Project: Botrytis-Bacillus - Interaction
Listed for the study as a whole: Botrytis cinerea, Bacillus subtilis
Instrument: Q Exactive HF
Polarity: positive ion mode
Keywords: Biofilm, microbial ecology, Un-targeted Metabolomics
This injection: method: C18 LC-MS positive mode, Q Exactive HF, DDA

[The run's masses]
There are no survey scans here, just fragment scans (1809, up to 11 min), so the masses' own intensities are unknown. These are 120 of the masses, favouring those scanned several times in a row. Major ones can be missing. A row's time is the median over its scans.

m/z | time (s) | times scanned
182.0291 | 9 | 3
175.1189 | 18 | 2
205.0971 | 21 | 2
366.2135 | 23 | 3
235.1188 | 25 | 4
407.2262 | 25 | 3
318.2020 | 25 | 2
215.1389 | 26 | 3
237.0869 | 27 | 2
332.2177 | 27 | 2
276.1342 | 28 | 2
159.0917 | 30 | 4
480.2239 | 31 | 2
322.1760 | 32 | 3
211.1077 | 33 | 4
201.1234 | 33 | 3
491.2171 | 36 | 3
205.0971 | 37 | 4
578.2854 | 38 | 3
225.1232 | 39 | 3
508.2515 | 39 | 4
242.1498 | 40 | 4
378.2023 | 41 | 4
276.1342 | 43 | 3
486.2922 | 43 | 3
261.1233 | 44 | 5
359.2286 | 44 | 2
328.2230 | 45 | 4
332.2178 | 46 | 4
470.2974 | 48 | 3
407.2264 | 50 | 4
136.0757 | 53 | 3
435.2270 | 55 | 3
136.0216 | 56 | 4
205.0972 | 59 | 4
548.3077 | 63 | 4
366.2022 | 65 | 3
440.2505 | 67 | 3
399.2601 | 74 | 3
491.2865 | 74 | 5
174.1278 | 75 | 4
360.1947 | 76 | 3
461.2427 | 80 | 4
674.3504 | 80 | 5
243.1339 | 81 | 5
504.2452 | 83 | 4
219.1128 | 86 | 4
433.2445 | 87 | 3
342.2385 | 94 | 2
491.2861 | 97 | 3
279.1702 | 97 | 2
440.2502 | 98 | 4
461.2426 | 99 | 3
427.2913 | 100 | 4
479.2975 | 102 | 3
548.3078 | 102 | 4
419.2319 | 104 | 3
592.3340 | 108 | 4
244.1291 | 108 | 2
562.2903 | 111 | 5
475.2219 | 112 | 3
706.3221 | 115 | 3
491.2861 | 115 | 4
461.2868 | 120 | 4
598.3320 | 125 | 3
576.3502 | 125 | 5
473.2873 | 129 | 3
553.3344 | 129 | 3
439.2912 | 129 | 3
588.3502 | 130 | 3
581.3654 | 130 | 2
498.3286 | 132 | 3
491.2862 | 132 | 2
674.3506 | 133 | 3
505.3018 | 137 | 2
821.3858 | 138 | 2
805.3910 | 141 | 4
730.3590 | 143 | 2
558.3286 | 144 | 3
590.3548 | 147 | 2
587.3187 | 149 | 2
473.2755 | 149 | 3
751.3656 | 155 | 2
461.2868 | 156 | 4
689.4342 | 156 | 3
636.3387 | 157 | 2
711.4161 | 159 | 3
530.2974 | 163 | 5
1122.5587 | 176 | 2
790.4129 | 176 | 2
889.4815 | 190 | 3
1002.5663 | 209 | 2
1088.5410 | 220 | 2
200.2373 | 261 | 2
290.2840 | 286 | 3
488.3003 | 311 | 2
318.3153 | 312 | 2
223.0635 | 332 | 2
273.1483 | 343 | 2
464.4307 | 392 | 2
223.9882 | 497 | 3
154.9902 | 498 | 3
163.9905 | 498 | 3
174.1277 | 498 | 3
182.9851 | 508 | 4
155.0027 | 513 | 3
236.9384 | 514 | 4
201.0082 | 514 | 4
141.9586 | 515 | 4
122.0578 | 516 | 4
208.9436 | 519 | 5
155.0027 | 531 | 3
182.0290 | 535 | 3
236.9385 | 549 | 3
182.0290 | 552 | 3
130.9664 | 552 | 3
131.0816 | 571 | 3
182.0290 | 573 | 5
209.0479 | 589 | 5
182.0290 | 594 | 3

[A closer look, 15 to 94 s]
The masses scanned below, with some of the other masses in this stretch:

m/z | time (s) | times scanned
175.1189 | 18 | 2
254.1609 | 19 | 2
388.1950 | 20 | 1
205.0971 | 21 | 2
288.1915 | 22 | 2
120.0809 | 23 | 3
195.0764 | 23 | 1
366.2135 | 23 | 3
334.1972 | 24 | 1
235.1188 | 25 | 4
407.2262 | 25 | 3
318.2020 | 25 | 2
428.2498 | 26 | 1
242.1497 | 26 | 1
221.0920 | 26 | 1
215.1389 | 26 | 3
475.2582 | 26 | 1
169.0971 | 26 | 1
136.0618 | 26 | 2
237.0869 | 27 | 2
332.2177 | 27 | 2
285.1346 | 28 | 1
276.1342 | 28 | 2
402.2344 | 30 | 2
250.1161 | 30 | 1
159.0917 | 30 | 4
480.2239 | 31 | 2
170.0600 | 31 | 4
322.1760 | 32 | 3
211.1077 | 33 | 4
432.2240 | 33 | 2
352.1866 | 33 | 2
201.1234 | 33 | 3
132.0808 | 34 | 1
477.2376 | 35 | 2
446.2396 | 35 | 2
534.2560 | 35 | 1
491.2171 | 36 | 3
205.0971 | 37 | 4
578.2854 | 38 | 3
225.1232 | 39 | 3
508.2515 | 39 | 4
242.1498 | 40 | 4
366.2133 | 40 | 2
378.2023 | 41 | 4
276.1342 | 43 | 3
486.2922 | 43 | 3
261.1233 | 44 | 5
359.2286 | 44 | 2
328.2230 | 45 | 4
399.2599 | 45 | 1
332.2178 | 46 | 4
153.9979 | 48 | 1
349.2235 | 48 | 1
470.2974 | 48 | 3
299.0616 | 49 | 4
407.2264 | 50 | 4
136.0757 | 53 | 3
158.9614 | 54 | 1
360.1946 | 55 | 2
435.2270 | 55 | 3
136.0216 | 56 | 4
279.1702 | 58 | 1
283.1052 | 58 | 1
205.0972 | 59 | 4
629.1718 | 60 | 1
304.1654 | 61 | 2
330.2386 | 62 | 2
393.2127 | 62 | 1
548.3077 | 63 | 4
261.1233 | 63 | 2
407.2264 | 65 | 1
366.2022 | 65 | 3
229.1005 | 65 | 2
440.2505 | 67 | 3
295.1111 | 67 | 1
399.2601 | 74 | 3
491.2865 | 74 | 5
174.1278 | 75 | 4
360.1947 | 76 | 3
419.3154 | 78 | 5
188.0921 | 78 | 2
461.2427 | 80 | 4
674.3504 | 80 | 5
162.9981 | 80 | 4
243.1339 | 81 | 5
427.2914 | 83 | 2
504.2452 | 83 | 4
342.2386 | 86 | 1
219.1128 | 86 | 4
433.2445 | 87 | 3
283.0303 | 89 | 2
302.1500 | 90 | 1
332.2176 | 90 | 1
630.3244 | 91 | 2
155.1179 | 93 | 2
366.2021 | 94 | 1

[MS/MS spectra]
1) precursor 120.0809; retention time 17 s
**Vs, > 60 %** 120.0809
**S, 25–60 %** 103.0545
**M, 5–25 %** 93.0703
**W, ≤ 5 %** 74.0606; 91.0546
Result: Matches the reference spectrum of Phenylethanolamine. Formula C8H11NO, ion [M+H-H2O]+, structure OC(CN)c1ccccc1. Class: Organonitrogen compounds.
Peak formulas, by exact mass:
91.0546 = C7H7+ benzyl/tropylium
93.0703 = C7H9+ (loss of HCN)
103.0545 = C8H7+ (loss of NH3)
120.0809 = C8H10N+ precursor

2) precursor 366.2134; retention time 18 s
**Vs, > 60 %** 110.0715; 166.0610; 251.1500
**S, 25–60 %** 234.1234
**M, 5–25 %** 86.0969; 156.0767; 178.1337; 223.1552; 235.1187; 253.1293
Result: [M+H]+ of C17H27N5O4; a weak lead is CC(C)CC(N)C(=O)NC(Cc1cnc[nH]1)C(=O)N1CCCC1C(=O)O or something close to it.
Peak formulas, by exact mass:
86.0969 = C5H12N+
110.0715 = C5H8N3+
156.0767 = C6H10N3O2+
166.0610 = C7H8N3O2+
178.1337 = C10H16N3+ (loss of C7H12N2O4)
223.1552 = C11H19N4O+ (loss of C6H9NO3)
234.1234 = C12H16N3O2+ (loss of C5H12N2O2)
235.1187 = C11H15N4O2+ (loss of C6H13NO2)
251.1500 = C12H19N4O2+ (loss of C5H9NO2)
253.1293 = C11H17N4O3+ (loss of C6H11NO)
Ranked candidates for C17H27N5O4 [M+H]+:
CC(C)CC(N)C(=O)NC(Cc1cnc[nH]1)C(=O)N1CCCC1C(=O)O: 0.39
CCC(C)C(N)C(=O)NC(Cc1cnc[nH]1)C(=O)N1CCCC1C(=O)O: 0.17
not listed: 0.44

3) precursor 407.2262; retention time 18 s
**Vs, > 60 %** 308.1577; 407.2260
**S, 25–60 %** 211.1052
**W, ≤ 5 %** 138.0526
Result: C18H32N4NaO5+; most likely C18H32N4O5 as [M+Na]+. No structure assigned. Class: Polypeptides.
Peak formulas, by exact mass:
138.0526 = C5H9NNaO2+
211.1052 = C8H16N2NaO3+ (loss of C10H16N2O2)
308.1577 = C13H23N3NaO4+ (loss of C5H9NO)
407.2260 = C18H32N4NaO5+ precursor
Ranked candidates for C18H32N4O5 [M+Na]+:
CCC(C)C(N)C(=O)NCC(=O)N1CCCC1C(=O)NC(C(=O)O)C(C)C (in silico): 0.12
CC(C)CC(N)C(=O)NCC(=O)N1CCCC1C(=O)NC(C(=O)O)C(C)C (in silico): 0.12
not listed: 0.76

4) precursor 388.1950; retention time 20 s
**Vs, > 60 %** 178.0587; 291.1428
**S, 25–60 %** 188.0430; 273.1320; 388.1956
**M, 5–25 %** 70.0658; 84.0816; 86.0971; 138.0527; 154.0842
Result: Comes out with scan 2, and together they fit one molecule, C17H27N5O4, as [M+H]+ there and [M+Na]+ here. [M+Na]+ of C17H27N5O4; a weak lead is CC(C)CC(N)C(=O)NC(Cc1cnc[nH]1)C(=O)N1CCCC1C(=O)O or something close to it.
Peak formulas, by exact mass:
70.0658 = C4H8N+
84.0816 = C5H10N+
86.0971 = C5H12N+
138.0527 = C5H9NNaO2+
154.0842 = C6H13NNaO2+
178.0587 = C6H9N3NaO2+
188.0430 = C7H7N3NaO2+
273.1320 = C12H18N4NaO2+ (loss of C5H9NO2)
291.1428 = C12H20N4NaO3+ (loss of C5H7NO)
388.1956 = C17H27N5NaO4+ precursor
Ranked candidates for C17H27N5O4 [M+Na]+:
CC(C)CC(N)C(=O)NC(Cc1cnc[nH]1)C(=O)N1CCCC1C(=O)O: 0.09
CCC(C)C(N)C(=O)NC(Cc1cnc[nH]1)C(=O)N1CCCC1C(=O)O: 0.06
not listed: 0.85

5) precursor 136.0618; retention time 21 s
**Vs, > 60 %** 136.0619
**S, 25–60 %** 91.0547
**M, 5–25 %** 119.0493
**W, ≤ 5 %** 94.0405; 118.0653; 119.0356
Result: Composition C5H6N5+; not identified further.

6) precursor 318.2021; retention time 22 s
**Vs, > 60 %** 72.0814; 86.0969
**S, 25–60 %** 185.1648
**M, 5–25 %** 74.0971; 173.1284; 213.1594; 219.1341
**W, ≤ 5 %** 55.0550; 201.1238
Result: C14H28N3O5+; most likely C14H27N3O5 as [M+H]+. No structure assigned. Class: Polypeptides.
Peak formulas, by exact mass:
72.0814 = C4H10N+
74.0971 = C4H12N+
86.0969 = C5H12N+
173.1284 = C8H17N2O2+ (loss of C6H11NO3)
185.1648 = C10H21N2O+ (loss of C4H7NO4)
201.1238 = C9H17N2O3+ (loss of C5H11NO2)
213.1594 = C11H21N2O2+ (loss of C3H7NO3)
219.1341 = C9H19N2O4+ (loss of C5H9NO)
Ranked candidates for C14H27N3O5 [M+H]+:
Val-Ile-Ser, CCC(C)C(NC(=O)C(N)C(C)C)C(=O)NC(CO)C(=O)O: 0.13
Val-Leu-Ser, CC(C)CC(NC(=O)C(N)C(C)C)C(=O)NC(CO)C(=O)O: 0.06
Ile-Val-Ser, CCC(C)C(N)C(=O)NC(C(=O)NC(CO)C(=O)O)C(C)C: 0.06
Leu-Val-Ser, CC(C)CC(N)C(=O)NC(C(=O)NC(CO)C(=O)O)C(C)C: 0.03
not listed: 0.72

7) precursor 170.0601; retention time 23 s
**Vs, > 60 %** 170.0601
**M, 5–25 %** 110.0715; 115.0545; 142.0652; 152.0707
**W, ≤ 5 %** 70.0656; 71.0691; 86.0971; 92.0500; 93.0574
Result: Composition C11H8NO+; not identified further.
Peak formulas, by exact mass:
115.0545 = C9H7+ (loss of C2HNO)
142.0652 = C10H8N+ (loss of CO)
170.0601 = C11H8NO+ precursor

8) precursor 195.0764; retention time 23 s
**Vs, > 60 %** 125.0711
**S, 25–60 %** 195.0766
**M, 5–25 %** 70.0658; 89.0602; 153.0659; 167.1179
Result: [M+H-H2O]+ of C9H12N2O4; a weak lead is O=C(O)CC1NC(=O)C2CCCN2C1=O or something close to it.
Peak formulas, by exact mass:
70.0658 = C4H8N+ (loss of C5H3NO3)
125.0711 = C6H9N2O+ (loss of C3H2O2)
153.0659 = C7H9N2O2+ (loss of C2H2O)
195.0766 = C9H11N2O3+ precursor

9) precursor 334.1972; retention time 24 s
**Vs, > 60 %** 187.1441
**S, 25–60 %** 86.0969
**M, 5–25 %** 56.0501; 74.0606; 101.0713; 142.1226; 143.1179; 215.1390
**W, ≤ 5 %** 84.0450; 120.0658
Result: C14H28N3O6+; most likely C14H27N3O6 as [M+H]+. No structure assigned. Class: Polypeptides.
Peak formulas, by exact mass:
56.0501 = C3H6N+
74.0606 = C3H8NO+
86.0969 = C5H12N+
101.0713 = C4H9N2O+
120.0658 = C4H10NO3+
142.1226 = C8H16NO+ (loss of C6H12N2O5)
143.1179 = C7H15N2O+ (loss of C7H13NO5)
187.1441 = C9H19N2O2+ (loss of C5H9NO4)
215.1390 = C10H19N2O3+ (loss of C4H9NO3)
Ranked candidates for C14H27N3O6 [M+H]+:
Thr-Leu-Thr, CC(C)CC(NC(=O)C(N)C(C)O)C(=O)NC(C(=O)O)C(C)O: 0.19
Thr-Ile-Thr, CCC(C)C(NC(=O)C(N)C(C)O)C(=O)NC(C(=O)O)C(C)O: 0.11
not listed: 0.70

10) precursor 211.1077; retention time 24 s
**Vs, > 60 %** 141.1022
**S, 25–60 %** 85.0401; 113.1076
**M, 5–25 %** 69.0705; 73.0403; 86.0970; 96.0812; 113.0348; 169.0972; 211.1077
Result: Composition C10H15N2O3+; not identified further. Class: Carboxylic acids and derivatives.
Peak formulas, by exact mass:
69.0705 = C5H9+ (loss of C5H6N2O3)
73.0403 = C2H5N2O+ (loss of C8H10O2)
85.0401 = C3H5N2O+ (loss of C7H10O2)
86.0970 = C5H12N+ (loss of C5H3NO3)
96.0812 = C6H10N+ (loss of C4H5NO3)
113.0348 = C4H5N2O2+ (loss of C6H10O)
113.1076 = C6H13N2+ (loss of C4H2O3)
141.1022 = C7H13N2O+ (loss of C3H2O2)
169.0972 = C8H13N2O2+ (loss of C2H2O)
211.1077 = C10H15N2O3+ precursor
Ranked candidates for C10H14N2O3 [M+H]+:
1-acetyl-3-(2-methylpropylidene)piperazine-2,5-dione, CC(=O)N1CC(=O)NC(=CC(C)C)C1=O: 0.16
not listed: 0.84

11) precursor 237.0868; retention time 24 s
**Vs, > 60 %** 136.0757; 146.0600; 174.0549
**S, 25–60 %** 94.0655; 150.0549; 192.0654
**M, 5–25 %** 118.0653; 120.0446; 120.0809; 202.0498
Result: Putatively Formylkynurenine (C11H12N2O4, [M+H]+): c1cccc(NC=O)c1C(=O)CC(N)C(=O)O. Class: Organic oxygen compounds > Organooxygen compounds.
Peak formulas, by exact mass:
94.0655 = C6H8N+ (loss of C5H5NO4)
118.0653 = C8H8N+ (loss of C3H5NO4)
120.0446 = C7H6NO+ (*c1ccccc1NC=O)
136.0757 = C8H10NO+ (loss of C3H3NO3)
146.0600 = C9H8NO+ (loss of C2H5NO3)
150.0549 = C8H8NO2+ (*C(=O)c1ccccc1NC=O)
174.0549 = C10H8NO2+ (loss of CH5NO2)
192.0654 = C10H10NO3+ (loss of CH3NO)
202.0498 = C11H8NO3+ (loss of H2O + NH3)

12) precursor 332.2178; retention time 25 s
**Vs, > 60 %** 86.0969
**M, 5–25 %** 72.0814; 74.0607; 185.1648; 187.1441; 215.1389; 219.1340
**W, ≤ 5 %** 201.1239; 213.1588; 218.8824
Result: C15H30N3O5+; most likely C15H29N3O5 as [M+H]+. No structure assigned. Class: Polypeptides.
Peak formulas, by exact mass:
72.0814 = C4H10N+
74.0607 = C3H8NO+
86.0969 = C5H12N+
185.1648 = C10H21N2O+ (loss of C5H9NO4)
187.1441 = C9H19N2O2+ (loss of C6H11NO3)
201.1239 = C9H17N2O3+ (loss of C6H13NO2)
215.1389 = C10H19N2O3+ (loss of C5H11NO2)
219.1340 = C9H19N2O4+ (loss of C6H11NO)
Ranked candidates for C15H29N3O5 [M+H]+:
Ile-Ile-Ser, CCC(C)C(N)C(=O)NC(C(=O)NC(CO)C(=O)O)C(C)CC: 0.09
Ile-Leu-Ser, CCC(C)C(N)C(=O)NC(CC(C)C)C(=O)NC(CO)C(=O)O: 0.08
Leu-Ile-Ser, CCC(C)C(NC(=O)C(N)CC(C)C)C(=O)NC(CO)C(=O)O: 0.07
Leu-Leu-Ser, CC(C)CC(N)C(=O)NC(CC(C)C)C(=O)NC(CO)C(=O)O: 0.05
not listed: 0.71

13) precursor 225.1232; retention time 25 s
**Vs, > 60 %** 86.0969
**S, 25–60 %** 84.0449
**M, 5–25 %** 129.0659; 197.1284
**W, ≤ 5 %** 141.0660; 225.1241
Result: Composition C11H17N2O3+; not identified further. Class: Carboxylic acids and derivatives.
Peak formulas, by exact mass:
84.0449 = C4H6NO+ (loss of C7H11NO2)
86.0969 = C5H12N+ (loss of C6H5NO3)
129.0659 = C5H9N2O2+ (loss of C6H8O)
197.1284 = C10H17N2O2+ (loss of CO)
225.1241 = C11H17N2O3+ precursor

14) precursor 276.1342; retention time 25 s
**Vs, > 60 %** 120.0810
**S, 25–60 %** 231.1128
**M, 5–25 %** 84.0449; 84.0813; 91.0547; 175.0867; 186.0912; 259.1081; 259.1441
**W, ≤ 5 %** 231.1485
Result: Composition C14H18N3O3+; not identified further. Class: Carboxylic acids and derivatives.
Peak formulas, by exact mass:
84.0449 = C4H6NO+ (loss of C10H12N2O2)
84.0813 = C5H10N+ (loss of C9H8N2O3)
91.0547 = C7H7+ (loss of C7H11N3O3)
120.0810 = C8H10N+ (loss of C6H8N2O3)
175.0867 = C10H11N2O+ (loss of C4H7NO2)
186.0912 = C12H12NO+ (loss of C2H6N2O2)
231.1128 = C13H15N2O2+ (loss of CH3NO)
259.1081 = C14H15N2O3+ (loss of NH3)

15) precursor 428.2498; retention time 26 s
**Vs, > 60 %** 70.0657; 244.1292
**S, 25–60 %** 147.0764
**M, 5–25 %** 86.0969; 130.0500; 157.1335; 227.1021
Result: C19H34N5O6+; most likely C19H33N5O6 as [M+H]+. No structure assigned. Class: Polypeptides.
Peak formulas, by exact mass:
70.0657 = C4H8N+
86.0969 = C5H12N+
130.0500 = C5H8NO3+
147.0764 = C5H11N2O3+
157.1335 = C8H17N2O+
244.1292 = C10H18N3O4+ (loss of C9H16N2O2)
Ranked candidates for C19H33N5O6 [M+H]+:
CCC(C)C(NC(=O)C(C)N)C(=O)N1CCCC1C(=O)NC(CCC(N)=O)C(=O)O (in silico): 0.10
CC(C)CC(NC(=O)C(C)N)C(=O)N1CCCC1C(=O)NC(CCC(N)=O)C(=O)O (in silico): 0.07
not listed: 0.83

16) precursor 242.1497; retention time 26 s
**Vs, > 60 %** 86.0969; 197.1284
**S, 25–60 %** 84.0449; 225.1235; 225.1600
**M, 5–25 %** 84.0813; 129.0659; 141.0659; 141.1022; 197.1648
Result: [M+H]+ of C11H19N3O3; a weak lead is CC(C)CC1NC(=O)C(CCC(N)=O)NC1=O or something close to it. Class: Carboxylic acids and derivatives.
Peak formulas, by exact mass:
84.0449 = C4H6NO+ (loss of C7H14N2O2)
84.0813 = C5H10N+ (loss of C6H10N2O3)
86.0969 = C5H12N+ (loss of C6H8N2O3)
129.0659 = C5H9N2O2+ (loss of C6H11NO)
141.0659 = C6H9N2O2+ (loss of C5H11NO)
141.1022 = C7H13N2O+ (loss of C4H7NO2)
197.1284 = C10H17N2O2+ (loss of CH3NO)
225.1235 = C11H17N2O3+ (loss of NH3)

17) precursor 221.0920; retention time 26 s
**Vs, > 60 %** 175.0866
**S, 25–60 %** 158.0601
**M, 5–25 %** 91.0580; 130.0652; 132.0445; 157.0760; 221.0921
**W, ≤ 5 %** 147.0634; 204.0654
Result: Tentatively Oxindolylalanine, NC(CC1C(=O)Nc2ccccc21)C(=O)O (C11H12N2O3, [M+H]+). Class: Indoles and derivatives.
Peak formulas, by exact mass:
130.0652 = C9H8N+ (loss of C2H5NO3)
132.0445 = C8H6NO+ (loss of C3H7NO2)
157.0760 = C10H9N2+ (loss of CH2O2 + H2O)
158.0601 = C10H8NO+ (loss of CH5NO2)
175.0866 = C10H11N2O+ (loss of CH2O2)
221.0921 = C11H13N2O3+ precursor
Ranked candidates for C11H12N2O3 [M+H]+:
Oxindolylalanine, NC(CC1C(=O)Nc2ccccc21)C(=O)O: 0.64
O=C(O)C1CC2c3ccccc3NOC2N1: 0.04
2-(3-amino-2-oxo-3,4-dihydro-1H-quinolin-4-yl)acetic acid, NC1C(=O)Nc2ccccc2C1CC(=O)O: 0.04
O=C(O)C1CC2(O)c3ccccc3NC2N1: 0.03
not listed: 0.25

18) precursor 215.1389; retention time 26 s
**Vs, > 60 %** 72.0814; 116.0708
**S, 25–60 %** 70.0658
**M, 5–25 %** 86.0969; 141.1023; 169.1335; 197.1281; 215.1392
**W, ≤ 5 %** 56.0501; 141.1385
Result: [M+H]+ of C10H18N2O3; probably Valylproline, CC(C)C(N)C(=O)N1CCCC1C(=O)O or a near isomer. Class: Carboxylic acids and derivatives.
Peak formulas, by exact mass:
56.0501 = C3H6N+ (loss of C7H13NO3)
70.0658 = C4H8N+ (loss of C6H11NO3)
72.0814 = C4H10N+ (loss of C6H9NO3)
86.0969 = C5H12N+ (loss of C5H7NO3)
116.0708 = C5H10NO2+ (loss of C5H9NO)
141.1023 = C7H13N2O+ (loss of C3H6O2)
141.1385 = C8H17N2+ (loss of C2H2O3)
169.1335 = C9H17N2O+ (loss of CH2O2)
197.1281 = C10H17N2O2+ (loss of H2O)
215.1392 = C10H19N2O3+ precursor

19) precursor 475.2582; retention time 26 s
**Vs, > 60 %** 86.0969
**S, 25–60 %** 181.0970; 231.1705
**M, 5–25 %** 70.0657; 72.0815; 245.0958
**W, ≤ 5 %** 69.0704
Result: Best ion formula, uncertain: C21H39N4O6S+.
Peak formulas, by exact mass:
70.0657 = C4H8N+
72.0815 = C4H10N+
86.0969 = C5H12N+
181.0970 = C9H13N2O2+
231.1705 = C11H23N2O3+

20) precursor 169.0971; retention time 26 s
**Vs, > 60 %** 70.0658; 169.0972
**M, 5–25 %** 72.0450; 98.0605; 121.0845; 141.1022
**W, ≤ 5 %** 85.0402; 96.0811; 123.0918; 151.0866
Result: [M+H]+ of C8H12N2O2; a weak lead is Cyclo(-Ala-Pro), CC1N=C(O)C2CCCN2C1=O or something close to it. Class: Carboxylic acids and derivatives.
Peak formulas, by exact mass:
70.0658 = C4H8N+ (loss of C4H5NO2)
72.0450 = C3H6NO+ (loss of C5H7NO)
96.0811 = C6H10N+ (loss of C2H3NO2)
98.0605 = C5H8NO+ (loss of C3H5NO)
141.1022 = C7H13N2O+ (loss of CO)
151.0866 = C8H11N2O+ (loss of H2O)
169.0972 = C8H13N2O2+ precursor
Ranked candidates for C8H12N2O2 [M+H]+:
Cyclo(-Ala-Pro), CC1N=C(O)C2CCCN2C1=O: 0.41
not listed: 0.59

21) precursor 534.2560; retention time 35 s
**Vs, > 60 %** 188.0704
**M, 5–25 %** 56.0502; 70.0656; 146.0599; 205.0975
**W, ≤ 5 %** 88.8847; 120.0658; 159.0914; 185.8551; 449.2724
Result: C25H36N5O8+; most likely C25H35N5O8 as [M+H]+. No structure assigned.
Peak formulas, by exact mass:
56.0502 = C3H6N+
70.0656 = C4H8N+
146.0599 = C9H8NO+
159.0914 = C10H11N2+
188.0704 = C11H10NO2+
205.0975 = C11H13N2O2+
Ranked candidates for C25H35N5O8 [M+H]+:
CC(C)CC(NC(=O)C(N)CCC(=O)O)C(=O)NC(CO)C(=O)NC(Cc1c[nH]c2ccccc12)C(=O)O (in silico): 0.10
CCC(C)C(NC(=O)C(N)CCC(=O)O)C(=O)NC(CO)C(=O)NC(Cc1c[nH]c2ccccc12)C(=O)O (in silico): 0.03
not listed: 0.87

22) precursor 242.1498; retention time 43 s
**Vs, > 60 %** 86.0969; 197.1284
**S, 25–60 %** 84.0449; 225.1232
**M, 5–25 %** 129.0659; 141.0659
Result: [M+H]+ of C11H19N3O3; a weak lead is CC(C)CC1NC(=O)C(CCC(N)=O)NC1=O or something close to it. Class: Carboxylic acids and derivatives.
Peak formulas, by exact mass:
84.0449 = C4H6NO+ (loss of C7H14N2O2)
86.0969 = C5H12N+ (loss of C6H8N2O3)
129.0659 = C5H9N2O2+ (loss of C6H11NO)
141.0659 = C6H9N2O2+ (loss of C5H11NO)
197.1284 = C10H17N2O2+ (loss of CH3NO)
225.1232 = C11H17N2O3+ (loss of NH3)

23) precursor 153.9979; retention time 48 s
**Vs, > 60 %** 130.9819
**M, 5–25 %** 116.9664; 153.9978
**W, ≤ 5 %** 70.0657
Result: Likely inorganic or metal-containing ion.

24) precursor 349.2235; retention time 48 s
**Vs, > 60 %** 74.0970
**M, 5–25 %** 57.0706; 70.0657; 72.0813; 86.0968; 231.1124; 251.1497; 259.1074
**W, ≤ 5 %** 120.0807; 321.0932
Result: Small ions: 86.0968 C5H12N+, 74.0970 C4H12N+, 72.0813 C4H10N+, 70.0657 C4H8N+. Candidate ion formulas, none certain: C18H29N4O3+, score 0.49. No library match.

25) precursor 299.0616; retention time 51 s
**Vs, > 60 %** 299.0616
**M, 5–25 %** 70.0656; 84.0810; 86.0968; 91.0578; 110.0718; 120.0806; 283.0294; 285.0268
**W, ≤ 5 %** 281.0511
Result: Likely metal adduct ion.

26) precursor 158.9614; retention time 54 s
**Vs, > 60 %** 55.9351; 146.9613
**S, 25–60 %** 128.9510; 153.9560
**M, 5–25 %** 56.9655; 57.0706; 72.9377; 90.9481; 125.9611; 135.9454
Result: Likely salt cluster ion.

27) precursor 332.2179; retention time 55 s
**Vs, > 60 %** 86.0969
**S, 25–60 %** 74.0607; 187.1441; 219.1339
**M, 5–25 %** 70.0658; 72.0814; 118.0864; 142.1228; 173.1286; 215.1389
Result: [M+H]+ of C15H29N3O5; a weak lead is Ile-Thr-Val, CCC(C)C(N)C(=O)NC(C(=O)NC(C(=O)O)C(C)C)C(C)O or something close to it. Class: Polypeptides.
Peak formulas, by exact mass:
70.0658 = C4H8N+
72.0814 = C4H10N+
74.0607 = C3H8NO+
86.0969 = C5H12N+
118.0864 = C5H12NO2+
142.1228 = C8H16NO+ (loss of C7H14N2O4)
173.1286 = C8H17N2O2+ (loss of C7H13NO3)
187.1441 = C9H19N2O2+ (loss of C6H11NO3)
215.1389 = C10H19N2O3+ (loss of C5H11NO2)
219.1339 = C9H19N2O4+ (loss of C6H11NO)
Ranked candidates for C15H29N3O5 [M+H]+:
Ile-Thr-Val, CCC(C)C(N)C(=O)NC(C(=O)NC(C(=O)O)C(C)C)C(C)O: 0.41
Leu-Thr-Val, CC(C)CC(N)C(=O)NC(C(=O)NC(C(=O)O)C(C)C)C(C)O: 0.07
not listed: 0.52

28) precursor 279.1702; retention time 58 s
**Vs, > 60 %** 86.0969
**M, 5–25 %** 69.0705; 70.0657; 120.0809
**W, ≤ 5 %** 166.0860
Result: [M+H]+ of C15H22N2O3; a weak lead is H-Leu-Phe-OH, CC(C)CC(N)C(=O)NC(Cc1ccccc1)C(=O)O or something close to it. Class: Carboxylic acids and derivatives.
Peak formulas, by exact mass:
69.0705 = C5H9+
70.0657 = C4H8N+
86.0969 = C5H12N+ (loss of C10H11NO3)
120.0809 = C8H10N+ (loss of C7H13NO3)
166.0860 = C9H12NO2+ (loss of C6H11NO)

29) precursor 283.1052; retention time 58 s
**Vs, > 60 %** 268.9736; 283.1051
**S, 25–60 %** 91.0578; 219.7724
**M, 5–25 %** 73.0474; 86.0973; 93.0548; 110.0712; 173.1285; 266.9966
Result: Composition C14H16N2NaO3+; not identified further. Another ion of the same compound would help confirm this. Some main peaks are unassigned, so the spectrum may be mixed.

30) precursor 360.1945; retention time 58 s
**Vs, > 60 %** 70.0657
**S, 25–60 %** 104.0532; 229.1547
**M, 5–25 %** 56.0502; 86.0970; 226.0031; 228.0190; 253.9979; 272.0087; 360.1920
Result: C16H30N3O4S+; most likely C16H29N3O4S as [M+H]+. No structure assigned.
Peak formulas, by exact mass:
56.0502 = C3H6N+
70.0657 = C4H8N+
86.0970 = C5H12N+
104.0532 = C4H10NS+
229.1547 = C11H21N2O3+ (loss of C5H9NOS)
360.1920 = C16H30N3O4S+ precursor
Ranked candidates for C16H29N3O4S [M+H]+:
Met-Pro-Leu, CSCCC(N)C(=O)N1CCCC1C(=O)NC(CC(C)C)C(=O)O: 0.20
Met-Pro-Ile, CCC(C)C(NC(=O)C1CCCN1C(=O)C(N)CCSC)C(=O)O: 0.17
not listed: 0.63

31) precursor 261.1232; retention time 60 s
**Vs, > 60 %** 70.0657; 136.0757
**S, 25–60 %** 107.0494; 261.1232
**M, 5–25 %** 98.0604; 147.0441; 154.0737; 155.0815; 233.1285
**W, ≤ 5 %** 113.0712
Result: Level 2: cyclo(tyrosyl-prolyl) | C14H16N2O3 | [M+H]+ | O=C1C(Cc2ccc(O)cc2)N=C(O)C2CCCN12. (Carboxylic acids and derivatives).
Peak formulas, by exact mass:
70.0657 = C4H8N+ pyrrolinium (proline/pyrrolidine immonium)
98.0604 = C5H8NO+ (loss of C9H9NO2)
107.0494 = C7H7O+ hydroxybenzyl
113.0712 = C5H9N2O+ (loss of C9H8O2)
136.0757 = C8H10NO+ tyrosine immonium
147.0441 = C9H7O2+ (loss of C5H10N2O)
155.0815 = C7H11N2O2+ (*C1N=C(O)C2CCCN2C1=O)
233.1285 = C13H17N2O2+ (loss of CO)
261.1232 = C14H17N2O3+ precursor

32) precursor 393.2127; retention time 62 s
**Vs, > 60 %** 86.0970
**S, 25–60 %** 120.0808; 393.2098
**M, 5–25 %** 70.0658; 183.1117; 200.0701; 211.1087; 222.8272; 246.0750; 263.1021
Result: [M+H]+ of C19H28N4O5; a weak lead is Leu-Asn-Phe, CC(C)CC(N)C(=O)NC(CC(N)=O)C(=O)NC(Cc1ccccc1)C(=O)O or something close to it. Class: Polypeptides.
Peak formulas, by exact mass:
70.0658 = C4H8N+
86.0970 = C5H12N+
120.0808 = C8H10N+
200.0701 = C12H10NO2+ (loss of C7H19N3O3)
211.1087 = C10H15N2O3+ (loss of C9H14N2O2)
246.0750 = C11H10N4O3+•
263.1021 = C13H15N2O4+ (loss of C6H14N2O)
393.2098 = C19H29N4O5+ precursor
Ranked candidates for C19H28N4O5 [M+H]+:
Leu-Asn-Phe, CC(C)CC(N)C(=O)NC(CC(N)=O)C(=O)NC(Cc1ccccc1)C(=O)O: 0.30
Ile-Asn-Phe, CCC(C)C(N)C(=O)NC(CC(N)=O)C(=O)NC(Cc1ccccc1)C(=O)O: 0.10
not listed: 0.60

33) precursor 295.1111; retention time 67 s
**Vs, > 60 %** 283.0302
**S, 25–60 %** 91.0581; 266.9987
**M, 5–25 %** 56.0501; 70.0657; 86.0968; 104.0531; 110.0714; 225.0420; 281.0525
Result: Likely metal adduct ion.

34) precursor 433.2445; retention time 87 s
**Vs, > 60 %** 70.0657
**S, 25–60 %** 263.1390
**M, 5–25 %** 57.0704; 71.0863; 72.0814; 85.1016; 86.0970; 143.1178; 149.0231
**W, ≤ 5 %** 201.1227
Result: [M+H]+ of C22H32N4O5; a weak lead is CC(N)C(=O)NC(C(=O)N1CCCC1C(=O)NC(Cc1ccccc1)C(=O)O)C(C)C or something close to it. Class: Polypeptides.
Peak formulas, by exact mass:
57.0704 = C4H9+
70.0657 = C4H8N+
71.0863 = C5H11+
72.0814 = C4H10N+
85.1016 = C6H13+
86.0970 = C5H12N+
143.1178 = C7H15N2O+
149.0231 = C8H5O3+
201.1227 = C9H17N2O3+
263.1390 = C14H19N2O3+ (loss of C8H14N2O2)
Ranked candidates for C22H32N4O5 [M+H]+:
CC(N)C(=O)NC(C(=O)N1CCCC1C(=O)NC(Cc1ccccc1)C(=O)O)C(C)C: 0.25
CCC(C)C(NC(=O)CN)C(=O)N1CCCC1C(=O)NC(Cc1ccccc1)C(=O)O (in silico): 0.04
not listed: 0.71

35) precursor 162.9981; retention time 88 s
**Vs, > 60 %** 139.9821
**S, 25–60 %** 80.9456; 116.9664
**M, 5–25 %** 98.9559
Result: Likely inorganic or metal-containing ion.

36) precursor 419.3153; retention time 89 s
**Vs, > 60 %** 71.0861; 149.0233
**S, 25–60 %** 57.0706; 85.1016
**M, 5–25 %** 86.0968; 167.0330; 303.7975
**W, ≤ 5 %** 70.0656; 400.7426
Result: C26H43O4+; most likely C26H42O4 as [M+H]+. No structure assigned. Class: Benzene and substituted derivatives.
Peak formulas, by exact mass:
57.0706 = C4H9+
71.0861 = C5H11+
85.1016 = C6H13+
149.0233 = C8H5O3+

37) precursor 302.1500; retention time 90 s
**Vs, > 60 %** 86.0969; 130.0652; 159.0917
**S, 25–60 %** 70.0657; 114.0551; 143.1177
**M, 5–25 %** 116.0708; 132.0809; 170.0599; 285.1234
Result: [M+H]+ of C16H19N3O3; probably trp-pro, NC(Cc1c[nH]c2ccccc12)C(=O)N1CCCC1C(=O)O or a near isomer. Class: Carboxylic acids and derivatives.
Peak formulas, by exact mass:
70.0657 = C4H8N+
86.0969 = C5H12N+
114.0551 = C5H8NO2+ (loss of C11H12N2O)
116.0708 = C5H10NO2+ (loss of C11H10N2O)
130.0652 = C9H8N+ (loss of C7H12N2O3)
132.0809 = C9H10N+ (loss of C7H10N2O3)
143.1177 = C7H15N2O+ (loss of C9H5NO2)
159.0917 = C10H11N2+ (loss of C6H9NO3)
170.0599 = C11H8NO+ (loss of C5H12N2O2)
285.1234 = C16H17N2O3+ (loss of NH3)

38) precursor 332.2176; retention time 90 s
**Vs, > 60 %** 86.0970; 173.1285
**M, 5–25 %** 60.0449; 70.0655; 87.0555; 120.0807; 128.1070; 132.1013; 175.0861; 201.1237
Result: C15H30N3O5+; most likely C15H29N3O5 as [M+H]+. No structure assigned. Class: Carboxylic acids and derivatives.
Peak formulas, by exact mass:
60.0449 = C2H6NO+
70.0655 = C4H8N+
86.0970 = C5H12N+
87.0555 = C3H7N2O+
120.0807 = C8H10N+
128.1070 = C7H14NO+
132.1013 = C6H14NO2+
173.1285 = C8H17N2O2+ (loss of C7H13NO3)
175.0861 = C10H11N2O+
201.1237 = C9H17N2O3+ (loss of C6H13NO2)
Ranked candidates for C15H29N3O5 [M+H]+:
Ser-Ile-Ile, CCC(C)C(NC(=O)C(NC(=O)C(N)CO)C(C)CC)C(=O)O: 0.16
Ser-Ile-Leu, CCC(C)C(NC(=O)C(N)CO)C(=O)NC(CC(C)C)C(=O)O: 0.10
Ser-Leu-Leu, CC(C)CC(NC(=O)C(CC(C)C)NC(=O)C(N)CO)C(=O)O: 0.04
Ser-Leu-Ile, CCC(C)C(NC(=O)C(CC(C)C)NC(=O)C(N)CO)C(=O)O: 0.04
not listed: 0.66

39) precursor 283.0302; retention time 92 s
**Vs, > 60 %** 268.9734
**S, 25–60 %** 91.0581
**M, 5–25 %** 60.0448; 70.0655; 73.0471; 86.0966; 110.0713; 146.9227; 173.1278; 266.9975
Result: Likely inorganic or metal-containing ion. This scan alone may not settle the call.

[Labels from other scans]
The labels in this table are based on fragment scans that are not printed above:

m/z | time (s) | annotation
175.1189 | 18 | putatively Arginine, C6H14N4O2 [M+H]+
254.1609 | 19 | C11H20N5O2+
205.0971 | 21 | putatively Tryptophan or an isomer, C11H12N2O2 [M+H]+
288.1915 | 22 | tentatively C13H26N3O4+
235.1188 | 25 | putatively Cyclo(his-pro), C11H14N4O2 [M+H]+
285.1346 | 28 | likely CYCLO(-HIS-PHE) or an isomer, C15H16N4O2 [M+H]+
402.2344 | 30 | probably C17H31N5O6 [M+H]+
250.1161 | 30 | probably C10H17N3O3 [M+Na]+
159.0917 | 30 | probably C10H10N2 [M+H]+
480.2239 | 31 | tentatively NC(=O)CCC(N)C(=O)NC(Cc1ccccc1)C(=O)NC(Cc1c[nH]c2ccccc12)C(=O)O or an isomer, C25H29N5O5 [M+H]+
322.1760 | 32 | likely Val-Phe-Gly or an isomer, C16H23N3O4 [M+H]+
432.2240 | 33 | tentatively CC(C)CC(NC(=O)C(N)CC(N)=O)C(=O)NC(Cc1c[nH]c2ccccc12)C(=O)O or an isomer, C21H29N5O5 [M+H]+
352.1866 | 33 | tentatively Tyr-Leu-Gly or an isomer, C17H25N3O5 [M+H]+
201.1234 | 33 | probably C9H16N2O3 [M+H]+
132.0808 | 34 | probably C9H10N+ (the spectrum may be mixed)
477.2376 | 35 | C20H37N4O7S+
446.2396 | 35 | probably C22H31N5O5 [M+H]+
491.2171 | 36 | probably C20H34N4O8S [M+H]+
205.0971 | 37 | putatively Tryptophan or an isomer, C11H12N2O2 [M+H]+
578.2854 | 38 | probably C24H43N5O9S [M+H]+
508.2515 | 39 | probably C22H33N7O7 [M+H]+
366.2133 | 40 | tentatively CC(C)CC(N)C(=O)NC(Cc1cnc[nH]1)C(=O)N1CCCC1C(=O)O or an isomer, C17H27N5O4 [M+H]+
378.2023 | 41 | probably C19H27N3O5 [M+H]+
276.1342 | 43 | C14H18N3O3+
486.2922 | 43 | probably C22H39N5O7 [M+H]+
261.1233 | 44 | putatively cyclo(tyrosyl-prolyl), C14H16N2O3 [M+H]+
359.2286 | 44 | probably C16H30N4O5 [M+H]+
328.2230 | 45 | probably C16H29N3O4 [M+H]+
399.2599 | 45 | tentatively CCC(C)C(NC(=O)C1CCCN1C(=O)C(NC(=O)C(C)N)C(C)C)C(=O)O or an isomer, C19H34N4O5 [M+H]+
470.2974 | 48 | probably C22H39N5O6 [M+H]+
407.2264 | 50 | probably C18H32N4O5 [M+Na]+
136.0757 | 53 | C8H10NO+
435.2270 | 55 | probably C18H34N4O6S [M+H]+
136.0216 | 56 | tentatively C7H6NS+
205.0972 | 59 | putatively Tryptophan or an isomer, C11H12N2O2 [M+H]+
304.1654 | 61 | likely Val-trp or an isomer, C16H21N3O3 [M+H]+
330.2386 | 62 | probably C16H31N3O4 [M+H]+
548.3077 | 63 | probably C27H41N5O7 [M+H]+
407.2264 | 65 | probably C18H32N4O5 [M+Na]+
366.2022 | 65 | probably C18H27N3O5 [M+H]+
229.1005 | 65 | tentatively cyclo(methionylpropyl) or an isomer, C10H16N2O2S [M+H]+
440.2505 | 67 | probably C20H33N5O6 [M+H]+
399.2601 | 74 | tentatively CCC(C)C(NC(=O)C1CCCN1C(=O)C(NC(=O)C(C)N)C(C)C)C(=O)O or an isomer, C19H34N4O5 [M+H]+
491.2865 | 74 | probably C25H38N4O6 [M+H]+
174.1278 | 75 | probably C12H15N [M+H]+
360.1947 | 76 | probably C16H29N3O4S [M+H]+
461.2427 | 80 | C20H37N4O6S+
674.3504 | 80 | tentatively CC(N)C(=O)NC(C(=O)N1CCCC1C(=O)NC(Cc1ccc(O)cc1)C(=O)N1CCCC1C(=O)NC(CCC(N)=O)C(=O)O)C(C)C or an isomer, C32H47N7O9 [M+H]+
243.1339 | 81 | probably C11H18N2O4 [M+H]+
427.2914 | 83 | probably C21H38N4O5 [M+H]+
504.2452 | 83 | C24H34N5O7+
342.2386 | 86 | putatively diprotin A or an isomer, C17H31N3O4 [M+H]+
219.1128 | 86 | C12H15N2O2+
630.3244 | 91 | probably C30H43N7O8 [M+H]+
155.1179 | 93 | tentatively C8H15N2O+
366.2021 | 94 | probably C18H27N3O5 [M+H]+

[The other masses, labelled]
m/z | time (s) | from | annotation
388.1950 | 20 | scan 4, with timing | probably [M+Na]+ of the molecule that gives 366.2135 (C17H27N5O4)
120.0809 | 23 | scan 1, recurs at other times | putatively Phenylethanolamine, C8H11NO [M+H-H2O]+ (perhaps background, or a peak's tail)
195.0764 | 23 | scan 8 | tentatively O=C(O)CC1NC(=O)C2CCCN2C1=O or an isomer, C9H12N2O4 [M+H-H2O]+
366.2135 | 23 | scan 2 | tentatively CC(C)CC(N)C(=O)NC(Cc1cnc[nH]1)C(=O)N1CCCC1C(=O)O or an isomer, C17H27N5O4 [M+H]+
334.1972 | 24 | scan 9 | probably C14H27N3O6 [M+H]+
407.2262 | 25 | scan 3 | probably C18H32N4O5 [M+Na]+
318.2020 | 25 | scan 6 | probably C14H27N3O5 [M+H]+
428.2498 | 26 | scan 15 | probably C19H33N5O6 [M+H]+
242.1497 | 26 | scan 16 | tentatively CC(C)CC1NC(=O)C(CCC(N)=O)NC1=O or an isomer, C11H19N3O3 [M+H]+
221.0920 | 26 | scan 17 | tentatively Oxindolylalanine, C11H12N2O3 [M+H]+
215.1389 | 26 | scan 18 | likely Valylproline or an isomer, C10H18N2O3 [M+H]+
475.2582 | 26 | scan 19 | tentatively C21H39N4O6S+
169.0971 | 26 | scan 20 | tentatively Cyclo(-Ala-Pro) or an isomer, C8H12N2O2 [M+H]+
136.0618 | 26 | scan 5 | probably C5H6N5+
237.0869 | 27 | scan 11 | putatively Formylkynurenine, C11H12N2O4 [M+H]+
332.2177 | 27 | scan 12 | probably C15H29N3O5 [M+H]+
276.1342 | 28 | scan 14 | C14H18N3O3+
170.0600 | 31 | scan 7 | C11H8NO+
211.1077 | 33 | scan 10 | C10H15N2O3+
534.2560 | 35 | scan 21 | probably C25H35N5O8 [M+H]+
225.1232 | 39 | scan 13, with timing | probably [M+H-NH3]+ of the molecule that gives 242.1498 (tentatively CC(C)CC1NC(=O)C(CCC(N)=O)NC1=O or an isomer)
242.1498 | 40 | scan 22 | tentatively CC(C)CC1NC(=O)C(CCC(N)=O)NC1=O or an isomer, C11H19N3O3 [M+H]+
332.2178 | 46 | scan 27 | tentatively Ile-Thr-Val or an isomer, C15H29N3O5 [M+H]+
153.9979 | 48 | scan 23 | probably an inorganic or metal-containing ion
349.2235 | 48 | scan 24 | not assigned
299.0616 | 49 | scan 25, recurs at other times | probably a metal adduct ion (perhaps background, or a peak's tail)
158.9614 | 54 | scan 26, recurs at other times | probably a salt cluster ion (perhaps background, or a peak's tail)
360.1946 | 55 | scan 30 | probably C16H29N3O4S [M+H]+
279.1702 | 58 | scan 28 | tentatively H-Leu-Phe-OH or an isomer, C15H22N2O3 [M+H]+
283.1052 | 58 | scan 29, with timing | probably [M+Na]+ of the molecule that gives 261.1233 (putatively cyclo(tyrosyl-prolyl))
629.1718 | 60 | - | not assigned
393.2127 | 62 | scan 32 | tentatively Leu-Asn-Phe or an isomer, C19H28N4O5 [M+H]+
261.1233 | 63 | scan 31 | putatively cyclo(tyrosyl-prolyl), C14H16N2O3 [M+H]+
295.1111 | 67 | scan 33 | probably a metal adduct ion
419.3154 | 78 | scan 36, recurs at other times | probably C26H42O4 [M+H]+ (perhaps background, or a peak's tail)
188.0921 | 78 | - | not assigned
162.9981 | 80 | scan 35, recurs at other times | probably an inorganic or metal-containing ion (perhaps background, or a peak's tail)
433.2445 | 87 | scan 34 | tentatively CC(N)C(=O)NC(C(=O)N1CCCC1C(=O)NC(Cc1ccccc1)C(=O)O)C(C)C or an isomer, C22H32N4O5 [M+H]+
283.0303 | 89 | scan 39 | probably an inorganic or metal-containing ion
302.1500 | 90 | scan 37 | likely trp-pro or an isomer, C16H19N3O3 [M+H]+
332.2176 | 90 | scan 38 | probably C15H29N3O5 [M+H]+

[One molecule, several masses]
- At 23 s, 2 masses probably come from one molecule, tentatively CC(C)CC(N)C(=O)NC(Cc1cnc[nH]1)C(=O)N1CCCC1C(=O)O or an isomer (C17H27N5O4): 366.2135 [M+H]+ and 388.1950 [M+Na]+.
- At 40 s, 2 masses probably come from one molecule, tentatively CC(C)CC1NC(=O)C(CCC(N)=O)NC1=O or an isomer (C11H19N3O3): 242.1498 [M+H]+ and 225.1232 [M+H-NH3]+.
- At 63 s, 2 masses probably come from one molecule, putatively cyclo(tyrosyl-prolyl) (C14H16N2O3): 261.1233 [M+H]+ and 283.1052 [M+Na]+.